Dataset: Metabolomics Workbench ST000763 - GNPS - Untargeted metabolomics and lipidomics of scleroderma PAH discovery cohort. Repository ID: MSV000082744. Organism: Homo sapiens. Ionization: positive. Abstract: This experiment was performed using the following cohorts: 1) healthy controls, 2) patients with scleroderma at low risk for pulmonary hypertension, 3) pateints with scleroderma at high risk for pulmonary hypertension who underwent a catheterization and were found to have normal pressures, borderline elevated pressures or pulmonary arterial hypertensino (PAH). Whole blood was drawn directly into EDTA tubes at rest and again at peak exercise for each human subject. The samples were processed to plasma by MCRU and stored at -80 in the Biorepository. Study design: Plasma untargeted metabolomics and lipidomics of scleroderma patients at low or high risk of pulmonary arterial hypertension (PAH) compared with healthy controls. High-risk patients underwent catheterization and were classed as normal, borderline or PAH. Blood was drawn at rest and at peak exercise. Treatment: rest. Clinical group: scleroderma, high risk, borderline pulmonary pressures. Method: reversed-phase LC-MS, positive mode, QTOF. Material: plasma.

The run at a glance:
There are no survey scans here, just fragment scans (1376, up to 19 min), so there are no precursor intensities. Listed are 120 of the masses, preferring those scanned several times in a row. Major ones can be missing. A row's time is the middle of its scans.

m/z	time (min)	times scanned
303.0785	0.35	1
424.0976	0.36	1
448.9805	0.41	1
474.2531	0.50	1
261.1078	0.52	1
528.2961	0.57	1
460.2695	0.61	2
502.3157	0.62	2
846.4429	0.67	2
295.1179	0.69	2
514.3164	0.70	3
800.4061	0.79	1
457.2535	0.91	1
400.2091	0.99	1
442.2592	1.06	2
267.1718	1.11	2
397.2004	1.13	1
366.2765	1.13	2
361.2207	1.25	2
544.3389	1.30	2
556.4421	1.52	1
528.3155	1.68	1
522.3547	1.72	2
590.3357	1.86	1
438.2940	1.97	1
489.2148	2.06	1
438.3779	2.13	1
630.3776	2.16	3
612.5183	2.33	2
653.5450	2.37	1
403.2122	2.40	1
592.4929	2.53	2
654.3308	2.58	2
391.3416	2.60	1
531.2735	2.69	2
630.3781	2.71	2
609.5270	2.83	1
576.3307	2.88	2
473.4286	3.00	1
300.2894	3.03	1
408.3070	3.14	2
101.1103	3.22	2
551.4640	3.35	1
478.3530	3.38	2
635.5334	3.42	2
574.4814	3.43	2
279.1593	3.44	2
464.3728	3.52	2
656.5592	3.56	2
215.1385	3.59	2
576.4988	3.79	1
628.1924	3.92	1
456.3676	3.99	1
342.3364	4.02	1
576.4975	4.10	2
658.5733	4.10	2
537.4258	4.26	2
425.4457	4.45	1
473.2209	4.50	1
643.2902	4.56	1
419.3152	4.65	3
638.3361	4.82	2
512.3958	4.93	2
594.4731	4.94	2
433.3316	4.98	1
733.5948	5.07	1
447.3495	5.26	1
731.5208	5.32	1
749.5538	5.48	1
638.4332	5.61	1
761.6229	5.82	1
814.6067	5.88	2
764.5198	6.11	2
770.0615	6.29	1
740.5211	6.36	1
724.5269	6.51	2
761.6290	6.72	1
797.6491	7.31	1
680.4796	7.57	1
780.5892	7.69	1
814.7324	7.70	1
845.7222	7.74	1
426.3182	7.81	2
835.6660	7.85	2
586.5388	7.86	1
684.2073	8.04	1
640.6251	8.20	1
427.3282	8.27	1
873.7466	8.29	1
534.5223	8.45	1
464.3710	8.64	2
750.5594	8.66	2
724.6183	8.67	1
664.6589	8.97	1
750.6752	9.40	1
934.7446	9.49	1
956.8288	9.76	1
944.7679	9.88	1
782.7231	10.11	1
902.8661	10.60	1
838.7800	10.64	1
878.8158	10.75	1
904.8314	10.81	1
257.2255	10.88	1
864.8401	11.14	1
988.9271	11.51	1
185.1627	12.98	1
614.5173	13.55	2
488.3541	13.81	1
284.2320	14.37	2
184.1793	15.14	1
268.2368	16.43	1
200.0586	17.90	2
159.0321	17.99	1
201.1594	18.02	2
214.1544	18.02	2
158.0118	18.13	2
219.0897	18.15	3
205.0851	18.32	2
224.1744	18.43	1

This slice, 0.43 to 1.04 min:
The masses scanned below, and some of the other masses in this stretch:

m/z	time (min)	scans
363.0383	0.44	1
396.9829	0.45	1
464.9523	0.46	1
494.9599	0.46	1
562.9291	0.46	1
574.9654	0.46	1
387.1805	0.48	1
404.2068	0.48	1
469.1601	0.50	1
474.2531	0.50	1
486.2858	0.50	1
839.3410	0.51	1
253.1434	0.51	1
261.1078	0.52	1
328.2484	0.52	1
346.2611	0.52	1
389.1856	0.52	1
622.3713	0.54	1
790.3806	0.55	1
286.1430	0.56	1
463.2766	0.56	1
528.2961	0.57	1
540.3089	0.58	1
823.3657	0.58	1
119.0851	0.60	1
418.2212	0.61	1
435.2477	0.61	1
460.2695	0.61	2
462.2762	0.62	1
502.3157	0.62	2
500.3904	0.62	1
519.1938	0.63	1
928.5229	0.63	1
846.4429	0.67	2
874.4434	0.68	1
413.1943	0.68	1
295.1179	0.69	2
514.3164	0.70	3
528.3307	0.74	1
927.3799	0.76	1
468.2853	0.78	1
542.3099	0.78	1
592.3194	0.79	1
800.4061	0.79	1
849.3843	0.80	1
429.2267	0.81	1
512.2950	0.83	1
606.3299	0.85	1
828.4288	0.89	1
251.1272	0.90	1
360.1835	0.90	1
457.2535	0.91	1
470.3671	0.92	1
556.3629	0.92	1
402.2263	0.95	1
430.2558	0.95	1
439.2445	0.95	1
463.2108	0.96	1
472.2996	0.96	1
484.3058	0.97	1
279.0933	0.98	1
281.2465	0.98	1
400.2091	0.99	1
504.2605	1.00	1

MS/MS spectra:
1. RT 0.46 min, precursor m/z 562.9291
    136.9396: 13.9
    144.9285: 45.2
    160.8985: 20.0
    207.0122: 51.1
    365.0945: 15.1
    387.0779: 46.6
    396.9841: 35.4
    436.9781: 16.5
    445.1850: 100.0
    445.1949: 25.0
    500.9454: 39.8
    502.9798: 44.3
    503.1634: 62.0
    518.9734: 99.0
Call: Likely inorganic or metal-containing ion. A better scan would help confirm this. Confidence 0.76.

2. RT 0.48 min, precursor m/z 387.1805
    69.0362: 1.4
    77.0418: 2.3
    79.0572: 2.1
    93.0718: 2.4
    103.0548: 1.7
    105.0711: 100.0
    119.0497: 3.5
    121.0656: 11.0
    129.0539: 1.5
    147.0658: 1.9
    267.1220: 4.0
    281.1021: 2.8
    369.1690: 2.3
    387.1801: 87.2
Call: Likely formula C22H26O6 ([M+H]+, ion C22H27O6+).

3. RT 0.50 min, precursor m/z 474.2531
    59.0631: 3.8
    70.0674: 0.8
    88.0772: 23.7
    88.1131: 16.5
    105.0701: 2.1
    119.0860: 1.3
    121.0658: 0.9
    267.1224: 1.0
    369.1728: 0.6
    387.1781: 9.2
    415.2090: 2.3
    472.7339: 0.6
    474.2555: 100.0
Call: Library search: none. Formula: undetermined. By mass alone: 119.0860 C9H11+, 105.0701 C8H9+, 88.1131 C5H14N+.

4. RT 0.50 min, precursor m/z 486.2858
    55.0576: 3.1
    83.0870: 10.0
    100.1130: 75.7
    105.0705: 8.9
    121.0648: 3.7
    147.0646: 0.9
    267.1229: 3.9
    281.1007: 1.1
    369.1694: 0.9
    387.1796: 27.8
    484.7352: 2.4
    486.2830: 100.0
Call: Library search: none. Tentative formulas, best first: C28H40NO6+ 0.26. By mass alone: 105.0705 C8H9+, 100.1130 C6H14N+.

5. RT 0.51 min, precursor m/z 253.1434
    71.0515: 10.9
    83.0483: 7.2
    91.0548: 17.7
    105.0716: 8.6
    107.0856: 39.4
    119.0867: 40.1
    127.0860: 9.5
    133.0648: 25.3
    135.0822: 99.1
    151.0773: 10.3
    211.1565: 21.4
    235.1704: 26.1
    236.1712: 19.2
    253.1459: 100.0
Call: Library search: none. Formula: undetermined. Mass differences fit C6H10O4 to 107.0856. By mass alone: 107.0856 C8H11+, 91.0548 C7H7+. Often a marker: 91.0548 (benzyl or tropylium); isomers are possible.

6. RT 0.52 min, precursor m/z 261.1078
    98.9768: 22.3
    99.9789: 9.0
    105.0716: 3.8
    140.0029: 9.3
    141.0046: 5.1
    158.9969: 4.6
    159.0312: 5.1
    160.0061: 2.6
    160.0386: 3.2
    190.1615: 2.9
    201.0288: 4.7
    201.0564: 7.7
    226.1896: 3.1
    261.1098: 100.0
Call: Ion formula probably C13H18NaO4+. This ion alone may not settle the call.

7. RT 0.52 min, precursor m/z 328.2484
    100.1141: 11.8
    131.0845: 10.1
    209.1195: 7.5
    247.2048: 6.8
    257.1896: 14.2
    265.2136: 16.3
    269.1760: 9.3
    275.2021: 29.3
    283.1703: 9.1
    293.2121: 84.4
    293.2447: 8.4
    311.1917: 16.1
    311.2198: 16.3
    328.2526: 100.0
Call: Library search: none. Tentative formulas, best first: C18H34NO4+ 0.81. Under C18H34NO4+: fragment formulas: 311.2198 C18H31O4+, 293.2121 C18H29O3+, 275.2021 C18H27O2+, 269.1760 C15H25O4+, 257.1896 C18H25O+, 247.2048 C17H27O+, 131.0845 C10H11+. Mass differences fit H2O + NH3 to 293.2121, C3H9N to 269.1760.

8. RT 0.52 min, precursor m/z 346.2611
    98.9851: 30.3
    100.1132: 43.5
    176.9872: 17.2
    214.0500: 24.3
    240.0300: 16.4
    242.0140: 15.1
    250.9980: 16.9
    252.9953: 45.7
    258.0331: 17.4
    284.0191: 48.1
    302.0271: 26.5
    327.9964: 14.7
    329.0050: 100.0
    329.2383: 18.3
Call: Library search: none. Formula: undetermined.

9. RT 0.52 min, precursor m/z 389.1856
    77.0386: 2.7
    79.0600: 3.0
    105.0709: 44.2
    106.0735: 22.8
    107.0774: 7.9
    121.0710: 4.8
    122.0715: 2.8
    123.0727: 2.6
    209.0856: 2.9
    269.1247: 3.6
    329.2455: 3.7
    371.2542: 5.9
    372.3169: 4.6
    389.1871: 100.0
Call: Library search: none. Formula: undetermined. By mass alone: 105.0709 C8H9+, 77.0386 C6H5+.

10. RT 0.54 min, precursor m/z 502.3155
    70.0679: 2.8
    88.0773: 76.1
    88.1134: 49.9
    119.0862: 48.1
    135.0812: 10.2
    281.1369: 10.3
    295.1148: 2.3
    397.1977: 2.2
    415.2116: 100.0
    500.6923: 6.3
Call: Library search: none. Formula: undetermined. By mass alone: 135.0812 C9H11O+, 119.0862 C9H11+.

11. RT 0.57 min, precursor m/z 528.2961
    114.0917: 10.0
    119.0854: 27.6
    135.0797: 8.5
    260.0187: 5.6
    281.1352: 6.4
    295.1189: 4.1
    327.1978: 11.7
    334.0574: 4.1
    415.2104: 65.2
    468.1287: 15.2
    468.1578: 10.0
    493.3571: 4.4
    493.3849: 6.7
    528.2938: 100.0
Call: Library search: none. Formula: undetermined. By mass alone: 119.0854 C9H11+, 114.0917 C6H12NO+.

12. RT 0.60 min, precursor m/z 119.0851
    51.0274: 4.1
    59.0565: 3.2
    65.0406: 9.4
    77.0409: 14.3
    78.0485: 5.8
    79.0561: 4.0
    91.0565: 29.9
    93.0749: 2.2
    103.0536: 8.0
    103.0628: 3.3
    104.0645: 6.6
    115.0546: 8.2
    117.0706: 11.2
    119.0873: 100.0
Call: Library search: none. Formula: undetermined. By mass alone: 117.0706 C9H9+, 103.0536 C8H7+.

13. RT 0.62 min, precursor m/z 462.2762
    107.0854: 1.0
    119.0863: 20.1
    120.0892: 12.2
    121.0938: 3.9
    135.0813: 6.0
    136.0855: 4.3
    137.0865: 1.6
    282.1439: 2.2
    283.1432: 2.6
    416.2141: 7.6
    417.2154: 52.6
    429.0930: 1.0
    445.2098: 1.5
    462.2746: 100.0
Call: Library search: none. Formula: undetermined. By mass alone: 135.0813 C9H11O+, 119.0863 C9H11+.

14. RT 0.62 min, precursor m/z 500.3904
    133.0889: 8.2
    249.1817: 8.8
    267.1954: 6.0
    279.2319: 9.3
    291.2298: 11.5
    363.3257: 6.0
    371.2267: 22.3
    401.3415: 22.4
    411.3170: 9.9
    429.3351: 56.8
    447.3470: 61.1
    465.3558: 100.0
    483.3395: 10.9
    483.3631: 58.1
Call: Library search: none. Tentative formulas, best first: C26H55NNaO6+ 0.11. Mass differences fit NH3 to 483.3631, H2O + NH3 to 465.3558.

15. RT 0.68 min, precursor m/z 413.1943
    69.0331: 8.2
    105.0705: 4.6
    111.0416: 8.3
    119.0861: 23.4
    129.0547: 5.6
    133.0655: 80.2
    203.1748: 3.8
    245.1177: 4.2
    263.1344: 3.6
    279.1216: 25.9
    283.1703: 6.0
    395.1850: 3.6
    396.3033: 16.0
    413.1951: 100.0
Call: Likely formula C24H28O6 ([M+H]+, ion C24H29O6+). Confidence 0.86.
Peak assignments:
69.0331 C4H5O+
105.0705 C8H9+
119.0861 C9H11+
129.0547 C6H9O3+
133.0655 C9H9O+
245.1177 C15H17O3+
279.1216 C15H19O5+
283.1703 C19H23O2+
395.1850 C24H27O5+
413.1951 C24H29O6+ precursor

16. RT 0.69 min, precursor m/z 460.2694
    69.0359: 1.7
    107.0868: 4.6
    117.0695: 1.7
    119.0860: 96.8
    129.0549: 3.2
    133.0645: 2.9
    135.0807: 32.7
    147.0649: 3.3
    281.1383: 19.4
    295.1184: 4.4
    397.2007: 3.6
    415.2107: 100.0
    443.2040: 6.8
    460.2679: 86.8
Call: Ion formula probably C26H38NO6+. Confidence 0.59.
Peak assignments:
119.0860 C9H11+
135.0807 C9H11O+
281.1383 C15H21O5+
295.1184 C15H19O6+
415.2107 C24H31O6+
460.2679 C26H38NO6+ precursor

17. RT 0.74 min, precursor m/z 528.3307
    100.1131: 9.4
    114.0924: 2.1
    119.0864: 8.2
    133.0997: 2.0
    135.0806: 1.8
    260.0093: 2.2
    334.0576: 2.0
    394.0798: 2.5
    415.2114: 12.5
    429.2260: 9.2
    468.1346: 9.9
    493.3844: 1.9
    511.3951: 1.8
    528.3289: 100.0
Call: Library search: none. Formula: undetermined. By mass alone: 119.0864 C9H11+, 100.1131 C6H14N+.

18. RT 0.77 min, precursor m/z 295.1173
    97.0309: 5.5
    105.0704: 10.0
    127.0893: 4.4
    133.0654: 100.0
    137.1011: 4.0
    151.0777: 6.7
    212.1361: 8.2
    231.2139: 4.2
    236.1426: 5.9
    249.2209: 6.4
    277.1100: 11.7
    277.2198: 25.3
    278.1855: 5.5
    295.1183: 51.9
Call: Ion formula probably C15H19O6+. A better scan would help confirm this. Confidence 0.78.
Peak assignments:
105.0704 C8H9+
133.0654 C9H9O+
295.1183 C15H19O6+ precursor

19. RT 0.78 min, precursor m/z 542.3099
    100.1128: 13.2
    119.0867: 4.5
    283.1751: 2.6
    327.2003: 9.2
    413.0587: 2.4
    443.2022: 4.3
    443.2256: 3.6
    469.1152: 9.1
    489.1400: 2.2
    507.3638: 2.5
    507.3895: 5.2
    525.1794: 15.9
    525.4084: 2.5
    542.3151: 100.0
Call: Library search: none. Formula: undetermined. By mass alone: 100.1128 C6H14N+.

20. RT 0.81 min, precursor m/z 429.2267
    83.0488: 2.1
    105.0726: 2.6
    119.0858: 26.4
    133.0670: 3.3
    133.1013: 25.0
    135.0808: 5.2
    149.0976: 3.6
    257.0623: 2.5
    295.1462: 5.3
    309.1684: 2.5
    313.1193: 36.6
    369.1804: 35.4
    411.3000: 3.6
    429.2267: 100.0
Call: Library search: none. Formula: undetermined. By mass alone: 135.0808 C9H11O+, 133.1013 C10H13+, 119.0858 C9H11+.

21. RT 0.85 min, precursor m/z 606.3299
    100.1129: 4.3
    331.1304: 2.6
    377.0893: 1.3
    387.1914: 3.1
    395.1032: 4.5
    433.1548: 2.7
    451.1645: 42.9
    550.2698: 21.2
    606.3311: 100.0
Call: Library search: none. Tentative formulas, best first: C29H52NO10S+ 0.18. Mass differences fit C4H8 to 550.2698. By mass alone: 100.1129 C6H14N+.

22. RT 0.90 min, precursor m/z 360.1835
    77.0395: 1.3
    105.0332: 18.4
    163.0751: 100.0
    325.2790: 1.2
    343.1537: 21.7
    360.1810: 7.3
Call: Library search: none. Tentative formulas, best first: C17H30NO5S+ 0.44; C20H27ClN3O+ 0.41.

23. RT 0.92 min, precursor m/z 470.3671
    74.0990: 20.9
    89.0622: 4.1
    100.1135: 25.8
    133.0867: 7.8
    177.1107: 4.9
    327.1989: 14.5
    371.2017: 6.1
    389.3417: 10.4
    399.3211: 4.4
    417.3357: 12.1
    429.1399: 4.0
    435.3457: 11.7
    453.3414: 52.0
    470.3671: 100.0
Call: Ion formula probably C23H52NO8+. A better scan would help confirm this.

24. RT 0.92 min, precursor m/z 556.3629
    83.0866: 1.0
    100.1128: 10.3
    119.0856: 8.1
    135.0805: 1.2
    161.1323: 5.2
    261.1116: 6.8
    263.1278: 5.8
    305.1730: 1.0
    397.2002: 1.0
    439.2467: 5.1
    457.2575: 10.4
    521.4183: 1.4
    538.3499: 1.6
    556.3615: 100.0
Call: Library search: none. Tentative formulas, best first: C33H50NO6+ 0.73; C26H55NO9P+ 0.25. Under C33H50NO6+: assigned ions: 538.3499 C33H48NO5+, 457.2575 C27H37O6+, 439.2467 C27H35O5+, 397.2002 C24H29O5+, 305.1730 C18H25O4+, 263.1278 C15H19O4+, 261.1116 C15H17O4+, 161.1323 C12H17+, 135.0805 C9H11O+, 119.0856 C9H11+, 100.1128 C6H14N+.

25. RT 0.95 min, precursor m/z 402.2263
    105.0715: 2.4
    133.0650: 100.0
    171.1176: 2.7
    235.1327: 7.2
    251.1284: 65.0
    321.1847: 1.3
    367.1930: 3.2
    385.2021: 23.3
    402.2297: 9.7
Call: Ion formula probably C23H32NO5+. Confidence 0.67.
Peak assignments:
133.0650 C9H9O+
235.1327 C14H19O3+
251.1284 C14H19O4+
385.2021 C23H29O5+
402.2297 C23H32NO5+ precursor

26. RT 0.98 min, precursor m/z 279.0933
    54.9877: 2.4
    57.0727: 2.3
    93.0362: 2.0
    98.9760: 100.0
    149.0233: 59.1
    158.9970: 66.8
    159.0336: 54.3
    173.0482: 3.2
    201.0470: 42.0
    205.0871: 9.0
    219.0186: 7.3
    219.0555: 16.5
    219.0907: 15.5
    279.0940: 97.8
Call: The ion is C18H16OP+. Much of the strong signal is not assigned to this ion.

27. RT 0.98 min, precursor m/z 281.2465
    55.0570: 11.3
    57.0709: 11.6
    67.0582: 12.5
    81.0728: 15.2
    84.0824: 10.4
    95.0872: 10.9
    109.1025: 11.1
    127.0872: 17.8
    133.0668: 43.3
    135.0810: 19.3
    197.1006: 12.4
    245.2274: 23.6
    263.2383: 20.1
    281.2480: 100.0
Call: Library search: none. Formula: undetermined. By mass alone: 57.0709 C4H9+.

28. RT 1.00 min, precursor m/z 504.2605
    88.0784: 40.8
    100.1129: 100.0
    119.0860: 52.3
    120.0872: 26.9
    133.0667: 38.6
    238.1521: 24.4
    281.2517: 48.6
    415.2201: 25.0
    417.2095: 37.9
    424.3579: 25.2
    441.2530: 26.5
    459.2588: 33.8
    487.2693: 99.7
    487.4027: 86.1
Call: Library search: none. Formula: undetermined. By mass alone: 119.0860 C9H11+, 100.1129 C6H14N+.

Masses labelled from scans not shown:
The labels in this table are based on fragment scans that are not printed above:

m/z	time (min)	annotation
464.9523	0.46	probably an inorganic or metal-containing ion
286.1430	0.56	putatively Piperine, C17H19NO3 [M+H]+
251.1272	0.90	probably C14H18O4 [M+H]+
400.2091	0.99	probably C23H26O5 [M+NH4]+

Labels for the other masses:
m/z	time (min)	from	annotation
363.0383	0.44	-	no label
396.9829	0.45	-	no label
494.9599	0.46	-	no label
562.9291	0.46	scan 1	probably an inorganic or metal-containing ion
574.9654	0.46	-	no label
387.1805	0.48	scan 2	probably C22H26O6 [M+H]+
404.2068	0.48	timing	probably [M+NH4]+ of the molecule that gives 387.1805 (C22H26O6)
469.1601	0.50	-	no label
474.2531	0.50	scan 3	no label
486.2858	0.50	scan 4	no label
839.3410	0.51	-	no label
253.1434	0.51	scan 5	no label
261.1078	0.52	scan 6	tentatively C13H18NaO4+
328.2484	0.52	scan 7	no label
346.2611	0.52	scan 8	no label
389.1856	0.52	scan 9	no label
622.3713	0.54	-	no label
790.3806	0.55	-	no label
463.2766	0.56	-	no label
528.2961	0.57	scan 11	no label
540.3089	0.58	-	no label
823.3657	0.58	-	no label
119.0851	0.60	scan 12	no label
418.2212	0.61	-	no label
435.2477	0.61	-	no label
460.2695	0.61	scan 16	tentatively C26H38NO6+
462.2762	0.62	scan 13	no label
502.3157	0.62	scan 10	no label
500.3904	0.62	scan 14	no label
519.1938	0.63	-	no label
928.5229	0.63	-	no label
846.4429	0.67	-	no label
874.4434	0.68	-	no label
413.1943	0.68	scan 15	probably C24H28O6 [M+H]+
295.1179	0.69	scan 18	tentatively C15H19O6+
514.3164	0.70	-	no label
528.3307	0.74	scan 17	no label
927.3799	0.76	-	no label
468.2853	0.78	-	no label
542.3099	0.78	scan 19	no label
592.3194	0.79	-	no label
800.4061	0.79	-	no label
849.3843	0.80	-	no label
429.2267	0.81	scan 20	no label
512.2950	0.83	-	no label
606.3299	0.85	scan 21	no label
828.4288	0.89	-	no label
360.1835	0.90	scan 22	no label
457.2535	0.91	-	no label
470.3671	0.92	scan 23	tentatively C23H52NO8+
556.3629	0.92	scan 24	no label
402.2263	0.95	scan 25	tentatively C23H32NO5+
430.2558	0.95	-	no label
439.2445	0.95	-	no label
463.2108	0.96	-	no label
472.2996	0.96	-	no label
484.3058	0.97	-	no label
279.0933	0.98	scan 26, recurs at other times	probably C18H16OP+ (the spectrum may be mixed) (perhaps background, or a peak's tail)
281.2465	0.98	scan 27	no label
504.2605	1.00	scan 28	no label

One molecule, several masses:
- At 0.48 min, 2 masses probably come from one molecule, C22H26O6: 387.1805 [M+H]+ and 404.2068 [M+NH4]+.